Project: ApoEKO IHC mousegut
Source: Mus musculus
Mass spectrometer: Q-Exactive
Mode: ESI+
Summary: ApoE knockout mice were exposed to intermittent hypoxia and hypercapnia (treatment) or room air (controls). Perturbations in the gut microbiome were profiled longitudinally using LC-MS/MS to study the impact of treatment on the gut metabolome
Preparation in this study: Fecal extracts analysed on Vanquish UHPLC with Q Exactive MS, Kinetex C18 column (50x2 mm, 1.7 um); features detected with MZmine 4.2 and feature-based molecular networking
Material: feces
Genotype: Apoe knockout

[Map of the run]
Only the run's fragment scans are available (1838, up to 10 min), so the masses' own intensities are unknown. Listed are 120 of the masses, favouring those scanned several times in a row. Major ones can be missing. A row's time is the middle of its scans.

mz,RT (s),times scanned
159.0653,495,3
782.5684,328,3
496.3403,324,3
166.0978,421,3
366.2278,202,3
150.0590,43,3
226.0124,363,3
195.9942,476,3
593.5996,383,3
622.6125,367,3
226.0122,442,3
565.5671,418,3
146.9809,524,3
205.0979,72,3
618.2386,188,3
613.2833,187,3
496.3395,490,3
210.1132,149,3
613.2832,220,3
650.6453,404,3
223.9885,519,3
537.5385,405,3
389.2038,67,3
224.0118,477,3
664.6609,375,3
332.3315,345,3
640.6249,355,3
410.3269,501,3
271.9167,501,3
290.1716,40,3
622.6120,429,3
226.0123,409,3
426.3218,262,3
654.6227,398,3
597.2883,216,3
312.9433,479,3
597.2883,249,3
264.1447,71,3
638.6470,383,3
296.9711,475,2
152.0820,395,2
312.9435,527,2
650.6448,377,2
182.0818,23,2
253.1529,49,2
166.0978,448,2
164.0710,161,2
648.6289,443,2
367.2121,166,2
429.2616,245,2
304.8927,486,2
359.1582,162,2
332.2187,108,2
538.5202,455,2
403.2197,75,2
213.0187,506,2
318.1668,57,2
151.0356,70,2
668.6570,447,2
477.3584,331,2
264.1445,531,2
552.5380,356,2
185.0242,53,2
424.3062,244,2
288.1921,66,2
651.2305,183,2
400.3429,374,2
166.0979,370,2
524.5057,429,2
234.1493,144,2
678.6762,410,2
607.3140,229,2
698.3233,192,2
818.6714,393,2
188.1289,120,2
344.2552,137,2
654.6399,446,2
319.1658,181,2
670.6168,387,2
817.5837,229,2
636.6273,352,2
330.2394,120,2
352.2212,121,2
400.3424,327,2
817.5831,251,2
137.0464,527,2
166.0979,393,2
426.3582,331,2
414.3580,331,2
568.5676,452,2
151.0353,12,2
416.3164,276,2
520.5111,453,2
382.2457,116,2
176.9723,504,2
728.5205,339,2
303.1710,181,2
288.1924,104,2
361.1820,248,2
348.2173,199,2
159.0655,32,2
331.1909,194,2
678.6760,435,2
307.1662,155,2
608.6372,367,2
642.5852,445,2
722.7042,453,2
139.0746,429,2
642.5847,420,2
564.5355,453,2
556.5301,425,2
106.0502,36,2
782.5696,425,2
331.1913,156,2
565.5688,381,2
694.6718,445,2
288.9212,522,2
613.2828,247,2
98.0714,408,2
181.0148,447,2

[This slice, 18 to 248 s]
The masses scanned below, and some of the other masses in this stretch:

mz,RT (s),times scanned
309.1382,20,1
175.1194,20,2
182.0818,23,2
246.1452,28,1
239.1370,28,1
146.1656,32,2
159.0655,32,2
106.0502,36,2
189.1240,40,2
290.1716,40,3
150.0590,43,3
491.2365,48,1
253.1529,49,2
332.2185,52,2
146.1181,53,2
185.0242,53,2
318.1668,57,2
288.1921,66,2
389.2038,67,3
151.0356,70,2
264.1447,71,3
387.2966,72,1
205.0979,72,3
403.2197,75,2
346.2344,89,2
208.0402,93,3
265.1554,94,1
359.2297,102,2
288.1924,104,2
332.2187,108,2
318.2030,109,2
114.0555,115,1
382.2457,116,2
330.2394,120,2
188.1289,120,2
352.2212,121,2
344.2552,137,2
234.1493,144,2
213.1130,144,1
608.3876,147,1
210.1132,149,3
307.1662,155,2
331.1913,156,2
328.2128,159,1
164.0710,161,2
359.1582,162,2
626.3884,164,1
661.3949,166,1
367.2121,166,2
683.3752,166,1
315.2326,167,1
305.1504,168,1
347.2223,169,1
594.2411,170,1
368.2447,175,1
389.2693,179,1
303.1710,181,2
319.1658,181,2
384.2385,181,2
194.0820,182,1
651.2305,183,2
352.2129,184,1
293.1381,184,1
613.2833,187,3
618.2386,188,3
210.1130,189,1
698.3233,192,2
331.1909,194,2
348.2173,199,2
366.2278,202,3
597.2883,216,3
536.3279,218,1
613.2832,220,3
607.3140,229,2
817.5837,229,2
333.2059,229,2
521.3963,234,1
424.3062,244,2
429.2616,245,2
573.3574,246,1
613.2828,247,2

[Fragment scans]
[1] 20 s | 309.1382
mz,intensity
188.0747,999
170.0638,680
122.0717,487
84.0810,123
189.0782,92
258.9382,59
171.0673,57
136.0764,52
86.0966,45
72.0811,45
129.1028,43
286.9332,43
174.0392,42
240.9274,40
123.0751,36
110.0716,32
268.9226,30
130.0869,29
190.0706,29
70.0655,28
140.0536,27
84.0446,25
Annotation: Tentatively Cc1ncc(C[n+]2c(CCO)sc(CCO)c2C)c(N)n1 (C14H21N4O2S, [M]+). (p = 0.54). Likely class: Diazines.
Candidates for C14H21N4O2S [M]+, with the chance of each:
Cc1ncc(C[n+]2c(CCO)sc(CCO)c2C)c(N)n1 (0.54)
Cc1ncc(C[n+]2c(C(C)O)sc(CCO)c2C)c(N)n1 (0.03)
not listed (0.43)
Peaks:
m/z 188.0747 C8H14NO2S+
m/z 170.0638 C8H12NOS+
m/z 136.0764 C8H10NO+
m/z 129.1028 C6H13N2O+
m/z 122.0717 C6H8N3+
m/z 86.0966 C5H12N+
m/z 84.0810 C5H10N+
m/z 72.0811 C4H10N+

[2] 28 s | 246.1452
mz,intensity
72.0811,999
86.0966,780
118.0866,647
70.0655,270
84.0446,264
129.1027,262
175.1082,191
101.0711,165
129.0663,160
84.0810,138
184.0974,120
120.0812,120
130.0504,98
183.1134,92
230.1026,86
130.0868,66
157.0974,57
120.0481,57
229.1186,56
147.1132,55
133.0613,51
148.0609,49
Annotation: C10H20N3O4+; most likely C10H19N3O4 as [M+H]+. No structure assigned. (p = 0.92). Likely class: Carboxylic acids and derivatives. A better scan would help confirm this.
Peaks:
m/z 229.1186 C10H17N2O4+
m/z 184.0974 C9H14NO3+
m/z 183.1134 C9H15N2O2+
m/z 175.1082 C7H15N2O3+
m/z 157.0974 C7H13N2O2+
m/z 148.0609 C5H10NO4+
m/z 147.1132 C6H15N2O2+
m/z 133.0613 C4H9N2O3+
m/z 130.0868 C6H12NO2+
m/z 130.0504 C5H8NO3+
m/z 129.1027 C6H13N2O+
m/z 129.0663 C5H9N2O2+
m/z 120.0812 C8H10N+
m/z 118.0866 C5H12NO2+
m/z 101.0711 C4H9N2O+
m/z 86.0966 C5H12N+
m/z 84.0810 C5H10N+
m/z 84.0446 C4H6NO+
m/z 72.0811 C4H10N+
m/z 70.0655 C4H8N+

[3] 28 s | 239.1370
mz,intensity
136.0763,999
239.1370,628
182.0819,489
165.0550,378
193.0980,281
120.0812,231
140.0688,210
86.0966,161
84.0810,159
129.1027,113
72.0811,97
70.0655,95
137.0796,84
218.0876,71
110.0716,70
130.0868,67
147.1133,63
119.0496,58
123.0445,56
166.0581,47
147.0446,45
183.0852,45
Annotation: C10H20N2NaO3+; most likely C10H20N2O3 as [M+Na]+. No structure assigned. (p = 0.87). Likely class: Carboxylic acids and derivatives.
Peaks:
m/z 239.1370 precursor
m/z 147.1133 C6H15N2O2+
m/z 140.0688 C5H11NNaO2+
m/z 136.0763 C8H10NO+
m/z 130.0868 C6H12NO2+
m/z 129.1027 C6H13N2O+
m/z 123.0445 C7H7O2+
m/z 120.0812 C8H10N+
m/z 119.0496 C8H7O+
m/z 86.0966 C5H12N+
m/z 84.0810 C5H10N+
m/z 72.0811 C4H10N+
m/z 70.0655 C4H8N+

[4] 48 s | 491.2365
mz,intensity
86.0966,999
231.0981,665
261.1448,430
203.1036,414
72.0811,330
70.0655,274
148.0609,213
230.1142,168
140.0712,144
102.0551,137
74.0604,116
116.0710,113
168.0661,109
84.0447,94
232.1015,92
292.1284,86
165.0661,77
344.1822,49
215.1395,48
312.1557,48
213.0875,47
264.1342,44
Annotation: C20H35N4O10+; most likely C20H34N4O10 as [M+H]+. No structure assigned. (p = 0.89). Likely class: Polypeptides.
Peaks:
m/z 344.1822 C15H26N3O6+
m/z 312.1557 C14H22N3O5+
m/z 264.1342 C13H18N3O3+
m/z 261.1448 C11H21N2O5+
m/z 231.0981 C9H15N2O5+
m/z 230.1142 C9H16N3O4+
m/z 215.1395 C10H19N2O3+
m/z 213.0875 C9H13N2O4+
m/z 203.1036 C8H15N2O4+
m/z 168.0661 C8H10NO3+
m/z 165.0661 C8H9N2O2+
m/z 148.0609 C5H10NO4+
m/z 140.0712 C7H10NO2+
m/z 116.0710 C5H10NO2+
m/z 102.0551 C4H8NO2+
m/z 86.0966 C5H12N+
m/z 84.0447 C4H6NO+
m/z 74.0604 C3H8NO+
m/z 72.0811 C4H10N+
m/z 70.0655 C4H8N+

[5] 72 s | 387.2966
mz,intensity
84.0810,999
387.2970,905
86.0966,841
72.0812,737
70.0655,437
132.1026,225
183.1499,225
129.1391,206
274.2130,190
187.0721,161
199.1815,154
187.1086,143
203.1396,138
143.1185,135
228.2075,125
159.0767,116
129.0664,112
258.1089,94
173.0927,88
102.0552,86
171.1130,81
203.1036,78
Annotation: C19H39N4O4+; most likely C19H38N4O4 as [M+H]+. No structure assigned. (p = 0.87).
Peaks:
m/z 387.2970 precursor
m/z 274.2130 C13H28N3O3+
m/z 228.2075 C12H26N3O+
m/z 203.1396 C9H19N2O3+
m/z 203.1036 C8H15N2O4+
m/z 199.1815 C11H23N2O+
m/z 187.1086 C8H15N2O3+
m/z 187.0721 C7H11N2O4+
m/z 183.1499 C10H19N2O+
m/z 173.0927 C7H13N2O3+
m/z 171.1130 C8H15N2O2+
m/z 159.0767 C6H11N2O3+
m/z 143.1185 C7H15N2O+
m/z 132.1026 C6H14NO2+
m/z 129.1391 C7H17N2+
m/z 129.0664 C5H9N2O2+
m/z 102.0552 C4H8NO2+
m/z 86.0966 C5H12N+
m/z 84.0810 C5H10N+
m/z 72.0812 C4H10N+
m/z 70.0655 C4H8N+

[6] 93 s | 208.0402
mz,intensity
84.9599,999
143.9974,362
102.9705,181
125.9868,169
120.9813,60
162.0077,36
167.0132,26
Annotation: Probably not a sample metabolite as such: calcium adduct ion, CaC7H10N3O2+. (p = 0.80)

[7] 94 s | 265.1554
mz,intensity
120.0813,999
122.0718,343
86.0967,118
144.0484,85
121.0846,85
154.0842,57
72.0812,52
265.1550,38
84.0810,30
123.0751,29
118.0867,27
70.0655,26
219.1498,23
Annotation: Likely Phenylalanylvaline, CC(C)C(NC(=O)C(N)Cc1ccccc1)C(=O)O or a close isomer (C14H20N2O3, [M+H]+). (p = 0.88). Likely class: Carboxylic acids and derivatives.
Peaks:
m/z 265.1550 precursor
m/z 120.0813 C8H10N+
m/z 86.0967 C5H12N+
m/z 72.0812 C4H10N+

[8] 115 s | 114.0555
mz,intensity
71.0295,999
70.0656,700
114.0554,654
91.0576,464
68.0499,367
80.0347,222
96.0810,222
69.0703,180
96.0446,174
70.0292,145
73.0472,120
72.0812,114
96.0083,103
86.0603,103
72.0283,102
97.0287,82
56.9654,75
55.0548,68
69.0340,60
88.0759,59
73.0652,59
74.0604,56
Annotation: Best ion formula, uncertain: C5H8NO2+. May be an in-source fragment.

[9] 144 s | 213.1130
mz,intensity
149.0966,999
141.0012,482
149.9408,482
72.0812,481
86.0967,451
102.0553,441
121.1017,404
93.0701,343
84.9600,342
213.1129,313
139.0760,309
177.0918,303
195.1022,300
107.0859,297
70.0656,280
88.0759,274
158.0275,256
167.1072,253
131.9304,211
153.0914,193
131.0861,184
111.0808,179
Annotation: Precursor loses H2O to 195.1022, 2 H2O to 177.0918, CH2O2 to 167.1072, CH2O2 + H2O to 149.0966. Fragments with one fitting formula: 149.0966 C10H13O+, 139.0760 C8H11O2+, 121.1017 C9H13+, 111.0808 C7H11O+, 107.0859 C8H11+, 93.0701 C7H9+, 88.0759 C4H10NO+, 72.0812 C4H10N+, 70.0656 C4H8N+. Formula: undetermined. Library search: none.

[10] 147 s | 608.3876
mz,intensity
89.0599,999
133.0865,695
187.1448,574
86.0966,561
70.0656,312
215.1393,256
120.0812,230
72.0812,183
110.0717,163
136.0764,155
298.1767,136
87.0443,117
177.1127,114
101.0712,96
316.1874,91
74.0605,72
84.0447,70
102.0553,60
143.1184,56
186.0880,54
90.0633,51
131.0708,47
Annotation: Best ion formula, uncertain: C26H58NO14+. A better scan would help confirm this. (p = 0.73).
Peaks:
m/z 177.1127 C8H17O4+
m/z 133.0865 C6H13O3+
m/z 131.0708 C6H11O3+
m/z 89.0599 C4H9O2+
m/z 87.0443 C4H7O2+

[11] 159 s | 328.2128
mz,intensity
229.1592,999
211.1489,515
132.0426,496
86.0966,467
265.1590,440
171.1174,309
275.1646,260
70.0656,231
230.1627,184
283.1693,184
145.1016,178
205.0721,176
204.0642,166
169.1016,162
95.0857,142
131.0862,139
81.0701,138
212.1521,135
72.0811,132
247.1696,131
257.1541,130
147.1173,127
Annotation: Best ion formula, uncertain: C17H30NO5+. The call may need more than this one scan. (p = 0.59).
Peaks:
m/z 275.1646 C17H23O3+
m/z 257.1541 C17H21O2+
m/z 247.1696 C16H23O2+
m/z 229.1592 C16H21O+
m/z 211.1489 C16H19+
m/z 171.1174 C13H15+
m/z 169.1016 C13H13+
m/z 147.1173 C11H15+
m/z 145.1016 C11H13+
m/z 131.0862 C10H11+
m/z 95.0857 C7H11+
m/z 81.0701 C6H9+

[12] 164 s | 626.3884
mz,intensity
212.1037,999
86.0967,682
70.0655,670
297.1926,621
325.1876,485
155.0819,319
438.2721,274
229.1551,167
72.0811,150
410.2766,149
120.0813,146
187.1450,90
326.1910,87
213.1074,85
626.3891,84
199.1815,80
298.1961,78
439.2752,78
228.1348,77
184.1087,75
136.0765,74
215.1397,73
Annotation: Tentatively CCC(C)C(NC(=O)CNC(=O)C(CC(C)C)NC(=O)C1CCCN1)C(=O)NC(C(=O)NCC(=O)NCC(=O)O)C(C)CC or a related isomer (C29H51N7O8, [M+H]+). (p = 0.51). Likely class: Polypeptides.
Peaks:
m/z 626.3891 precursor
m/z 438.2721 C21H36N5O5+
m/z 229.1551 C11H21N2O3+
m/z 228.1348 C10H18N3O3+
m/z 215.1397 C10H19N2O3+
m/z 212.1037 C9H14N3O3+
m/z 199.1815 C11H23N2O+
m/z 187.1450 C9H19N2O2+
m/z 184.1087 C8H14N3O2+
m/z 155.0819 C7H11N2O2+
m/z 136.0765 C8H10NO+
m/z 120.0813 C8H10N+
m/z 86.0967 C5H12N+
m/z 72.0811 C4H10N+
m/z 70.0655 C4H8N+

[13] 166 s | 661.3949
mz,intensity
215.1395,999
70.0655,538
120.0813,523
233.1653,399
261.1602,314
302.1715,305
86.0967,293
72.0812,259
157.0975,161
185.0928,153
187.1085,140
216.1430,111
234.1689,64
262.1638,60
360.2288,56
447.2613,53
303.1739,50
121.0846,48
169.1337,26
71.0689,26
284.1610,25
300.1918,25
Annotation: C33H53N6O8+; most likely C33H52N6O8 as [M+H]+. No structure assigned. (p = 0.99). Likely class: Polypeptides.
Candidates for C33H52N6O8 [M+H]+, with the chance of each:
CC(C)CC(NC(=O)C(N)Cc1ccccc1)C(=O)NC(C(=O)NC(CO)C(=O)N1CCCC1C(=O)NC(C(=O)O)C(C)C)C(C)C (in silico) (0.14)
not listed (0.86)
Peaks:
m/z 447.2613 C23H35N4O5+
m/z 360.2288 C20H30N3O3+
m/z 302.1715 C13H24N3O5+
m/z 261.1602 C15H21N2O2+
m/z 233.1653 C14H21N2O+
m/z 215.1395 C10H19N2O3+
m/z 187.1085 C8H15N2O3+
m/z 185.0928 C8H13N2O3+
m/z 157.0975 C7H13N2O2+
m/z 120.0813 C8H10N+
m/z 86.0967 C5H12N+
m/z 72.0812 C4H10N+
m/z 70.0655 C4H8N+

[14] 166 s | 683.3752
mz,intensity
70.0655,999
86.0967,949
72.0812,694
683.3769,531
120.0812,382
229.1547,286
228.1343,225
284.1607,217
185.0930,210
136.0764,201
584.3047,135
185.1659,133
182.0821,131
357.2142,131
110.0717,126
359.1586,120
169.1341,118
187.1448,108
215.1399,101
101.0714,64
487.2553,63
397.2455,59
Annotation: Elutes with scan 13, and together they fit one molecule, C33H52N6O8, as [M+H]+ there and [M+Na]+ here. That would make the ion C33H52N6NaO8+.
Peaks:
m/z 683.3769 precursor
m/z 584.3047 C28H43N5NaO7+
m/z 284.1607 C13H22N3O4+
m/z 229.1547 C11H21N2O3+
m/z 228.1343 C10H18N3O3+
m/z 215.1399 C10H19N2O3+
m/z 187.1448 C9H19N2O2+
m/z 185.1659 C10H21N2O+
m/z 185.0930 C8H13N2O3+
m/z 182.0821 C9H12NO3+
m/z 169.1341 C9H17N2O+
m/z 136.0764 C8H10NO+
m/z 120.0812 C8H10N+
m/z 110.0717 C5H8N3+
m/z 101.0714 C4H9N2O+
m/z 86.0967 C5H12N+
m/z 72.0812 C4H10N+
m/z 70.0655 C4H8N+

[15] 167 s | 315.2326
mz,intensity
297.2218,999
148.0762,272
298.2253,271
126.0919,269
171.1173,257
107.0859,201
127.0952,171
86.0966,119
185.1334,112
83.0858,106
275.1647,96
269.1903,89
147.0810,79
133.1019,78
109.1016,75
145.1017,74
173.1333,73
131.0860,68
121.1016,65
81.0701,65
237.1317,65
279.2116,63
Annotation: Precursor loses H2O to 297.2218. Fragments with one fitting formula: 173.1333 C13H17+, 171.1173 C13H15+, 145.1017 C11H13+, 133.1019 C10H13+, 131.0860 C10H11+, 121.1016 C9H13+, 109.1016 C8H13+, 107.0859 C8H11+, 86.0966 C5H12N+, 83.0858 C6H11+, 81.0701 C6H9+. Formula: undetermined. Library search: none.

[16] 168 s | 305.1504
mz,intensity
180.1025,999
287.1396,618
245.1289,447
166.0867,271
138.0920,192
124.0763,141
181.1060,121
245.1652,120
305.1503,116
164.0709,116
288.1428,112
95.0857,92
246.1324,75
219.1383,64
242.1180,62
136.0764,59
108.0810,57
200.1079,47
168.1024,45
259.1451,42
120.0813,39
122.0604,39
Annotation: Ion formula C16H21N2O4+; adduct and structure open. (p = 0.99).
Peaks:
m/z 305.1503 precursor
m/z 287.1396 C16H19N2O3+
m/z 259.1451 C15H19N2O2+
m/z 245.1289 C14H17N2O2+
m/z 242.1180 C15H16NO2+
m/z 219.1383 C14H19O2+
m/z 200.1079 C13H14NO+
m/z 180.1025 C10H14NO2+
m/z 168.1024 C9H14NO2+
m/z 166.0867 C9H12NO2+
m/z 164.0709 C9H10NO2+
m/z 138.0920 C8H12NO+
m/z 136.0764 C8H10NO+
m/z 124.0763 C7H10NO+
m/z 108.0810 C7H10N+
m/z 95.0857 C7H11+

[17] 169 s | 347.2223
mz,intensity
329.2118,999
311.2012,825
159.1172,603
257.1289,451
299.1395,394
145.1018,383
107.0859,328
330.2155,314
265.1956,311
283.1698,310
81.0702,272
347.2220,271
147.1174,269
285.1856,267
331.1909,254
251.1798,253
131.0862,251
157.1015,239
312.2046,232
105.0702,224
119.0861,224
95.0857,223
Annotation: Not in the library, but it fragments like Digitoxigenin (CC12CCC(O)CC1CCC1C2CCC2(C)C(C3=CC(=O)OC3)CCC12O) offset by -28.0313 = -C2H4. 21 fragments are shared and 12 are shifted. Formula C21H30O4, [M+H]+. Treat the relationship as a lead only.
Peaks:
m/z 347.2220 precursor
m/z 329.2118 C21H29O3+
m/z 311.2012 C21H27O2+
m/z 265.1956 C20H25+
m/z 251.1798 C19H23+
m/z 159.1172 C12H15+
m/z 157.1015 C12H13+
m/z 147.1174 C11H15+
m/z 145.1018 C11H13+
m/z 131.0862 C10H11+
m/z 119.0861 C9H11+
m/z 107.0859 C8H11+
m/z 105.0702 C8H9+
m/z 95.0857 C7H11+
m/z 81.0702 C6H9+

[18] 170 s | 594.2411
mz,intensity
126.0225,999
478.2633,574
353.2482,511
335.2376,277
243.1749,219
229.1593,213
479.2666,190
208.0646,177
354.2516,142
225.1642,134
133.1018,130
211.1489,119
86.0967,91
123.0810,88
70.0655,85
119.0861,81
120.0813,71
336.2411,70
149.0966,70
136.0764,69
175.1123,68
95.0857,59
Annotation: C26H44NO10S2+; most likely C26H43NO10S2 as [M+H]+. No structure assigned. (p = 0.91). Likely class: Steroids and steroid derivatives.
Candidates for C26H43NO10S2 [M+H]+, with the chance of each:
CC(CCC(=O)NCCS(=O)(=O)O)C1CCC2C3C(OS(=O)(=O)O)CC4CC(=O)CCC4(C)C3CC(O)C12C (in silico) (0.08)
CC(CCC(=O)NCCS(=O)(=O)O)C1CCC2C3C(O)C=C4CC(OS(=O)(=O)O)CCC4(C)C3CC(O)C12C (0.07)
CC(CCC(=O)NCCS(=O)(=O)O)C1CCC2C3C(O)CC4CC(=O)CCC4(C)C3CC(OS(=O)(=O)O)C12C (in silico) (0.06)
not listed (0.79)
Peaks:
m/z 353.2482 C24H33O2+
m/z 335.2376 C24H31O+
m/z 243.1749 C17H23O+
m/z 229.1593 C16H21O+
m/z 225.1642 C17H21+
m/z 211.1489 C16H19+
m/z 208.0646 C7H14NO4S+
m/z 175.1123 C12H15O+
m/z 149.0966 C10H13O+
m/z 136.0764 C8H10NO+
m/z 133.1018 C10H13+
m/z 126.0225 C2H8NO3S+
m/z 123.0810 C8H11O+
m/z 120.0813 C8H10N+
m/z 119.0861 C9H11+
m/z 95.0857 C7H11+
m/z 86.0967 C5H12N+
m/z 70.0655 C4H8N+

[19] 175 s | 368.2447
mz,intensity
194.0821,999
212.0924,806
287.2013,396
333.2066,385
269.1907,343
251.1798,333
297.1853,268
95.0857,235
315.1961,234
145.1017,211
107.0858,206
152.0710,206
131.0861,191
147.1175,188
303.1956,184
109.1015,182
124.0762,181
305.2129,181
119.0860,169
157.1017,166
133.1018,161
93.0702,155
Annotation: Best ion formula, uncertain: C20H34NO5+. (p = 0.69).
Peaks:
m/z 333.2066 C20H29O4+
m/z 315.1961 C20H27O3+
m/z 305.2129 C19H29O3+
m/z 303.1956 C19H27O3+
m/z 297.1853 C20H25O2+
m/z 287.2013 C19H27O2+
m/z 269.1907 C19H25O+
m/z 251.1798 C19H23+
m/z 212.0924 C10H14NO4+
m/z 194.0821 C10H12NO3+
m/z 157.1017 C12H13+
m/z 152.0710 C8H10NO2+
m/z 147.1175 C11H15+
m/z 145.1017 C11H13+
m/z 133.1018 C10H13+
m/z 131.0861 C10H11+
m/z 124.0762 C7H10NO+
m/z 119.0860 C9H11+
m/z 109.1015 C8H13+
m/z 107.0858 C8H11+
m/z 95.0857 C7H11+
m/z 93.0702 C7H9+

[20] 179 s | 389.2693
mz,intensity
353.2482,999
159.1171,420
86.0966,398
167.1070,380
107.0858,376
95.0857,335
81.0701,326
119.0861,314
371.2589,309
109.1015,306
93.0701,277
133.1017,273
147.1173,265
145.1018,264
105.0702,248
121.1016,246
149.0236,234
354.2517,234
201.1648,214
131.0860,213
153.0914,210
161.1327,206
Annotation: Precursor loses H2O to 371.2589, 2 H2O to 353.2482. Fragments with one fitting formula: 161.1327 C12H17+, 159.1171 C12H15+, 147.1173 C11H15+, 145.1018 C11H13+, 133.1017 C10H13+, 131.0860 C10H11+, 121.1016 C9H13+, 119.0861 C9H11+, 109.1015 C8H13+, 107.0858 C8H11+, 105.0702 C8H9+, 95.0857 C7H11+, 93.0701 C7H9+, 86.0966 C5H12N+, 81.0701 C6H9+. Formula: undetermined. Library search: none.

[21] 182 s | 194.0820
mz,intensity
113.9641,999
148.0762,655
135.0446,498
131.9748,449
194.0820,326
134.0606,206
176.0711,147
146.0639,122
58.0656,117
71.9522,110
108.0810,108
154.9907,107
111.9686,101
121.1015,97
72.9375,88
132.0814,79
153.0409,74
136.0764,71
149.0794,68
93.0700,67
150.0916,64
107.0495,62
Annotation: Best ion formula, uncertain: C10H12NO3+.

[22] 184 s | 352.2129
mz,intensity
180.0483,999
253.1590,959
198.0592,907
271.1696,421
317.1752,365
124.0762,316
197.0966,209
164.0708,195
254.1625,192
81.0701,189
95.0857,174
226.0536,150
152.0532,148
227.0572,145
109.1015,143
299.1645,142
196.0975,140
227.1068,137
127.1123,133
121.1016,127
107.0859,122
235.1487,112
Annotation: Best ion formula, uncertain: C19H30NO5+. (p = 0.56).
Peaks:
m/z 317.1752 C19H25O4+
m/z 299.1645 C19H23O3+
m/z 271.1696 C18H23O2+
m/z 253.1590 C18H21O+
m/z 235.1487 C18H19+
m/z 196.0975 C10H14NO3+
m/z 164.0708 C9H10NO2+
m/z 127.1123 C8H15O+
m/z 121.1016 C9H13+
m/z 109.1015 C8H13+
m/z 107.0859 C8H11+
m/z 95.0857 C7H11+
m/z 81.0701 C6H9+

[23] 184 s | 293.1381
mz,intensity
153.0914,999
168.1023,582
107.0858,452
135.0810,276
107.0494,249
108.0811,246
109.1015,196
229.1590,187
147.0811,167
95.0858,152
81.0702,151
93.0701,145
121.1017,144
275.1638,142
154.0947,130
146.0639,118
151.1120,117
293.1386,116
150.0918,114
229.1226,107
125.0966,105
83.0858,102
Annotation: Best ion formula, uncertain: C16H21O5+. (p = 0.72).
Peaks:
m/z 293.1386 precursor
m/z 229.1226 C15H17O2+
m/z 153.0914 C9H13O2+
m/z 151.1120 C10H15O+
m/z 147.0811 C10H11O+
m/z 135.0810 C9H11O+
m/z 125.0966 C8H13O+
m/z 121.1017 C9H13+
m/z 109.1015 C8H13+
m/z 107.0858 C8H11+
m/z 107.0494 C7H7O+
m/z 95.0858 C7H11+
m/z 93.0701 C7H9+
m/z 83.0858 C6H11+
m/z 81.0702 C6H9+

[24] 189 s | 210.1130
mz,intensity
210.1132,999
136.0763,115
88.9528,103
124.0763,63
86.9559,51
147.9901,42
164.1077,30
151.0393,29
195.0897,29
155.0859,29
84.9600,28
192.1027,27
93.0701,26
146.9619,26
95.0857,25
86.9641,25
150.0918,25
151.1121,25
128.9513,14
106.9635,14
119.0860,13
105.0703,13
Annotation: C11H16NO3+; most likely C11H15NO3 as [M+H]+. No structure assigned. (p = 0.75).
Candidates for C11H15NO3 [M+H]+, with the chance of each:
p-Lactophenetide, CCOc1ccc(NC(=O)C(C)O)cc1 (0.10)
CN1C(=O)C2(C)C3CCC(O3)C2(C)C1=O (0.04)
not listed (0.86)
Peaks:
m/z 210.1132 precursor
m/z 195.0897 C10H13NO3+•
m/z 192.1027 C11H14NO2+
m/z 164.1077 C10H14NO+
m/z 151.1121 C10H15O+
m/z 151.0393 C8H7O3+
m/z 150.0918 C9H12NO+
m/z 136.0763 C8H10NO+
m/z 124.0763 C7H10NO+
m/z 119.0860 C9H11+
m/z 105.0703 C8H9+
m/z 95.0857 C7H11+
m/z 93.0701 C7H9+

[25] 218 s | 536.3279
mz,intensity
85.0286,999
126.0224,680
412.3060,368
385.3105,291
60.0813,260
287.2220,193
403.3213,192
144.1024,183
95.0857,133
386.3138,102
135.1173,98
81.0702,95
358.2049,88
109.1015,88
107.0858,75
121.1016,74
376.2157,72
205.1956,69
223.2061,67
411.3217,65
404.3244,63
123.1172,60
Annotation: Fragments with one fitting formula: 144.1024 C7H14NO2+, 135.1173 C10H15+, 123.1172 C9H15+, 121.1016 C9H13+, 109.1015 C8H13+, 107.0858 C8H11+, 95.0857 C7H11+, 85.0286 C4H5O2+, 81.0702 C6H9+, 60.0813 C3H10N+. Formula: undetermined. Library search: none.

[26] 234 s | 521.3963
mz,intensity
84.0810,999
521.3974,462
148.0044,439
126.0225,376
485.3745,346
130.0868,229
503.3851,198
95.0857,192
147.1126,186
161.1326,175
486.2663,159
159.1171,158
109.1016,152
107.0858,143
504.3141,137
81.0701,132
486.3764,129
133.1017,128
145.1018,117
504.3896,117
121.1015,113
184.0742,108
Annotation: Likely Lys-CDCA, CC(CCC(=O)NC(CCCCN)C(=O)O)C1CCC2C3C(O)CC4CC(O)CCC4(C)C3CCC12C or a close isomer (C30H52N2O5, [M+H]+). (p = 0.75).
Peaks:
m/z 521.3974 precursor
m/z 503.3851 C30H51N2O4+
m/z 485.3745 C30H49N2O3+
m/z 161.1326 C12H17+
m/z 159.1171 C12H15+
m/z 147.1126 C6H15N2O2+
m/z 145.1018 C11H13+
m/z 133.1017 C10H13+
m/z 130.0868 C6H12NO2+
m/z 121.1015 C9H13+
m/z 109.1016 C8H13+
m/z 107.0858 C8H11+
m/z 95.0857 C7H11+
m/z 84.0810 C5H10N+
m/z 81.0701 C6H9+

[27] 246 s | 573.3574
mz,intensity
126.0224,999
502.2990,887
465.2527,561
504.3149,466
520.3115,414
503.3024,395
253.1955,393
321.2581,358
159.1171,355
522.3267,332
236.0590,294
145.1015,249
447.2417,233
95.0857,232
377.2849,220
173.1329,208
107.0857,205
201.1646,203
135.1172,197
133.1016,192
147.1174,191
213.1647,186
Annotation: C29H53N2O7S+; most likely C29H49NO7S as [M+NH4]+. No structure assigned. (p = 0.90). Likely class: Steroids and steroid derivatives.
Peaks:
m/z 520.3115 C29H46NO5S+
m/z 502.2990 C29H44NO4S+
m/z 447.2417 C22H39O7S+
m/z 321.2581 C16H37N2O2S+
m/z 253.1955 C19H25+
m/z 236.0590 C8H14NO5S+
m/z 213.1647 C16H21+
m/z 201.1646 C15H21+
m/z 173.1329 C13H17+
m/z 159.1171 C12H15+
m/z 147.1174 C11H15+
m/z 145.1015 C11H13+
m/z 135.1172 C10H15+
m/z 133.1016 C10H13+
m/z 126.0224 C2H8NO3S+
m/z 107.0857 C8H11+
m/z 95.0857 C7H11+

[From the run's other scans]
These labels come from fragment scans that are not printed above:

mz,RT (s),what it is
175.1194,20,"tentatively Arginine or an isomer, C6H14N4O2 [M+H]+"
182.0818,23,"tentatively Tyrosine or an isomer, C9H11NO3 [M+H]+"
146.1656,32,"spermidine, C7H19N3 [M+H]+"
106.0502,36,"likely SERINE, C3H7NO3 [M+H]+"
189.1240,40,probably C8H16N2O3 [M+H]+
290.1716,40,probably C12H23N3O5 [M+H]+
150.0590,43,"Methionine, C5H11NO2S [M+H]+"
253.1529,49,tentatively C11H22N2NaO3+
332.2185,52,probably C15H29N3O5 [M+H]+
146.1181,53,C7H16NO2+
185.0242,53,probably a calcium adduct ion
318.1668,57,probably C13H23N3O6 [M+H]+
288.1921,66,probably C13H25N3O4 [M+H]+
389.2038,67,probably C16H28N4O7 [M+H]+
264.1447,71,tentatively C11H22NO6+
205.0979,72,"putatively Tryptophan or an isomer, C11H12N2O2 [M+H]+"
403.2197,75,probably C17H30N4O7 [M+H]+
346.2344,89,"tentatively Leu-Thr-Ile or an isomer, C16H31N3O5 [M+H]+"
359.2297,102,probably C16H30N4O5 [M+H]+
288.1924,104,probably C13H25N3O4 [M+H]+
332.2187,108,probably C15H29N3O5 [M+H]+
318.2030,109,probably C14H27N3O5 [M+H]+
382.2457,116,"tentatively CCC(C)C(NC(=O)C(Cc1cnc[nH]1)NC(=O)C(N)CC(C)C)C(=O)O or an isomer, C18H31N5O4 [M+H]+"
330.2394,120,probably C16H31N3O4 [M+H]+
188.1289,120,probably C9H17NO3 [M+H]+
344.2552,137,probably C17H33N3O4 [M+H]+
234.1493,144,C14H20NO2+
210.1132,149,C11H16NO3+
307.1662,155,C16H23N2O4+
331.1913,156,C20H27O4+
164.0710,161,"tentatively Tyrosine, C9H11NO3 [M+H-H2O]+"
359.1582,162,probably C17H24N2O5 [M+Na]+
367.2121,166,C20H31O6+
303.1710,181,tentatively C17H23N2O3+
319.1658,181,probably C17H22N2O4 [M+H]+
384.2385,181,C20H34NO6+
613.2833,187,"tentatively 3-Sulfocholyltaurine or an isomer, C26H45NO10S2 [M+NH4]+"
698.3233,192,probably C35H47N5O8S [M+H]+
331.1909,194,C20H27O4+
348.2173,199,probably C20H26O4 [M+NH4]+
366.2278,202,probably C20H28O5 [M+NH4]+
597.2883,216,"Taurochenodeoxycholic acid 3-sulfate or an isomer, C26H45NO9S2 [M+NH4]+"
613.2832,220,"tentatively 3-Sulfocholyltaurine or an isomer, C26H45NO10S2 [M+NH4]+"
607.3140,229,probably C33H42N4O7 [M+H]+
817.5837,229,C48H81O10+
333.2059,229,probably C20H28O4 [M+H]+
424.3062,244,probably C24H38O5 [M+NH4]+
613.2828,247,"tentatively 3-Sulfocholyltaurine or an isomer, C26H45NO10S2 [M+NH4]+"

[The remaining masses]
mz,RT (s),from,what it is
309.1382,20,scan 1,"tentatively Cc1ncc(C[n+]2c(CCO)sc(CCO)c2C)c(N)n1, C14H21N4O2S [M]+"
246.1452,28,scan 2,probably C10H19N3O4 [M+H]+
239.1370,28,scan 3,probably C10H20N2O3 [M+Na]+
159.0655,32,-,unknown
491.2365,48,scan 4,probably C20H34N4O10 [M+H]+
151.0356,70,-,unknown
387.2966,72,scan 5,probably C19H38N4O4 [M+H]+
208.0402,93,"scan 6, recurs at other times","probably a calcium adduct ion (perhaps background, or a peak's tail)"
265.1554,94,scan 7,"likely Phenylalanylvaline or an isomer, C14H20N2O3 [M+H]+"
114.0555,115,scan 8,tentatively C5H8NO2+
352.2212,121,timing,probably [M+Na]+ of the molecule that gives 330.2394 (C16H31N3O4)
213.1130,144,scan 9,unknown
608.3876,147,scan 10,tentatively C26H58NO14+
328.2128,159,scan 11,tentatively C17H30NO5+
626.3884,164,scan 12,"tentatively CCC(C)C(NC(=O)CNC(=O)C(CC(C)C)NC(=O)C1CCCN1)C(=O)NC(C(=O)NCC(=O)NCC(=O)O)C(C)CC or an isomer, C29H51N7O8 [M+H]+"
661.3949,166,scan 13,probably C33H52N6O8 [M+H]+
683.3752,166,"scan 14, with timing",probably [M+Na]+ of the molecule that gives 661.3949 (C33H52N6O8)
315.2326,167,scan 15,unknown
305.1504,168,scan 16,C16H21N2O4+
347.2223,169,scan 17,probably C21H30O4 [M+H]+
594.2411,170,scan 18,probably C26H43NO10S2 [M+H]+
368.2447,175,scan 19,tentatively C20H34NO5+
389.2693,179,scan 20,unknown
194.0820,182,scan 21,tentatively C10H12NO3+
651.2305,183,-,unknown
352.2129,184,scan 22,tentatively C19H30NO5+
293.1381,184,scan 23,tentatively C16H21O5+
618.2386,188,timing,probably [M+Na]+ of the molecule that gives 613.2833 (tentatively 3-Sulfocholyltaurine or an isomer)
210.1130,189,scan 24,probably C11H15NO3 [M+H]+
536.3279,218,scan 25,unknown
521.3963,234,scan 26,"likely Lys-CDCA or an isomer, C30H52N2O5 [M+H]+"
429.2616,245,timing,probably [M+Na]+ of the molecule that gives 424.3062 (C24H38O5)
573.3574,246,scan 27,probably C29H49NO7S [M+NH4]+

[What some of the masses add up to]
- At 120 s, 2 masses probably come from one molecule, C16H31N3O4: 330.2394 [M+H]+ and 352.2212 [M+Na]+.
- At 166 s, 2 masses probably come from one molecule, C33H52N6O8: 661.3949 [M+H]+ and 683.3752 [M+Na]+.
- At 187 s, 2 masses probably come from one molecule, tentatively 3-Sulfocholyltaurine or an isomer (C26H45NO10S2): 613.2833 [M+NH4]+ and 618.2386 [M+Na]+.
- At 244 s, 2 masses probably come from one molecule, C24H38O5: 424.3062 [M+NH4]+ and 429.2616 [M+Na]+.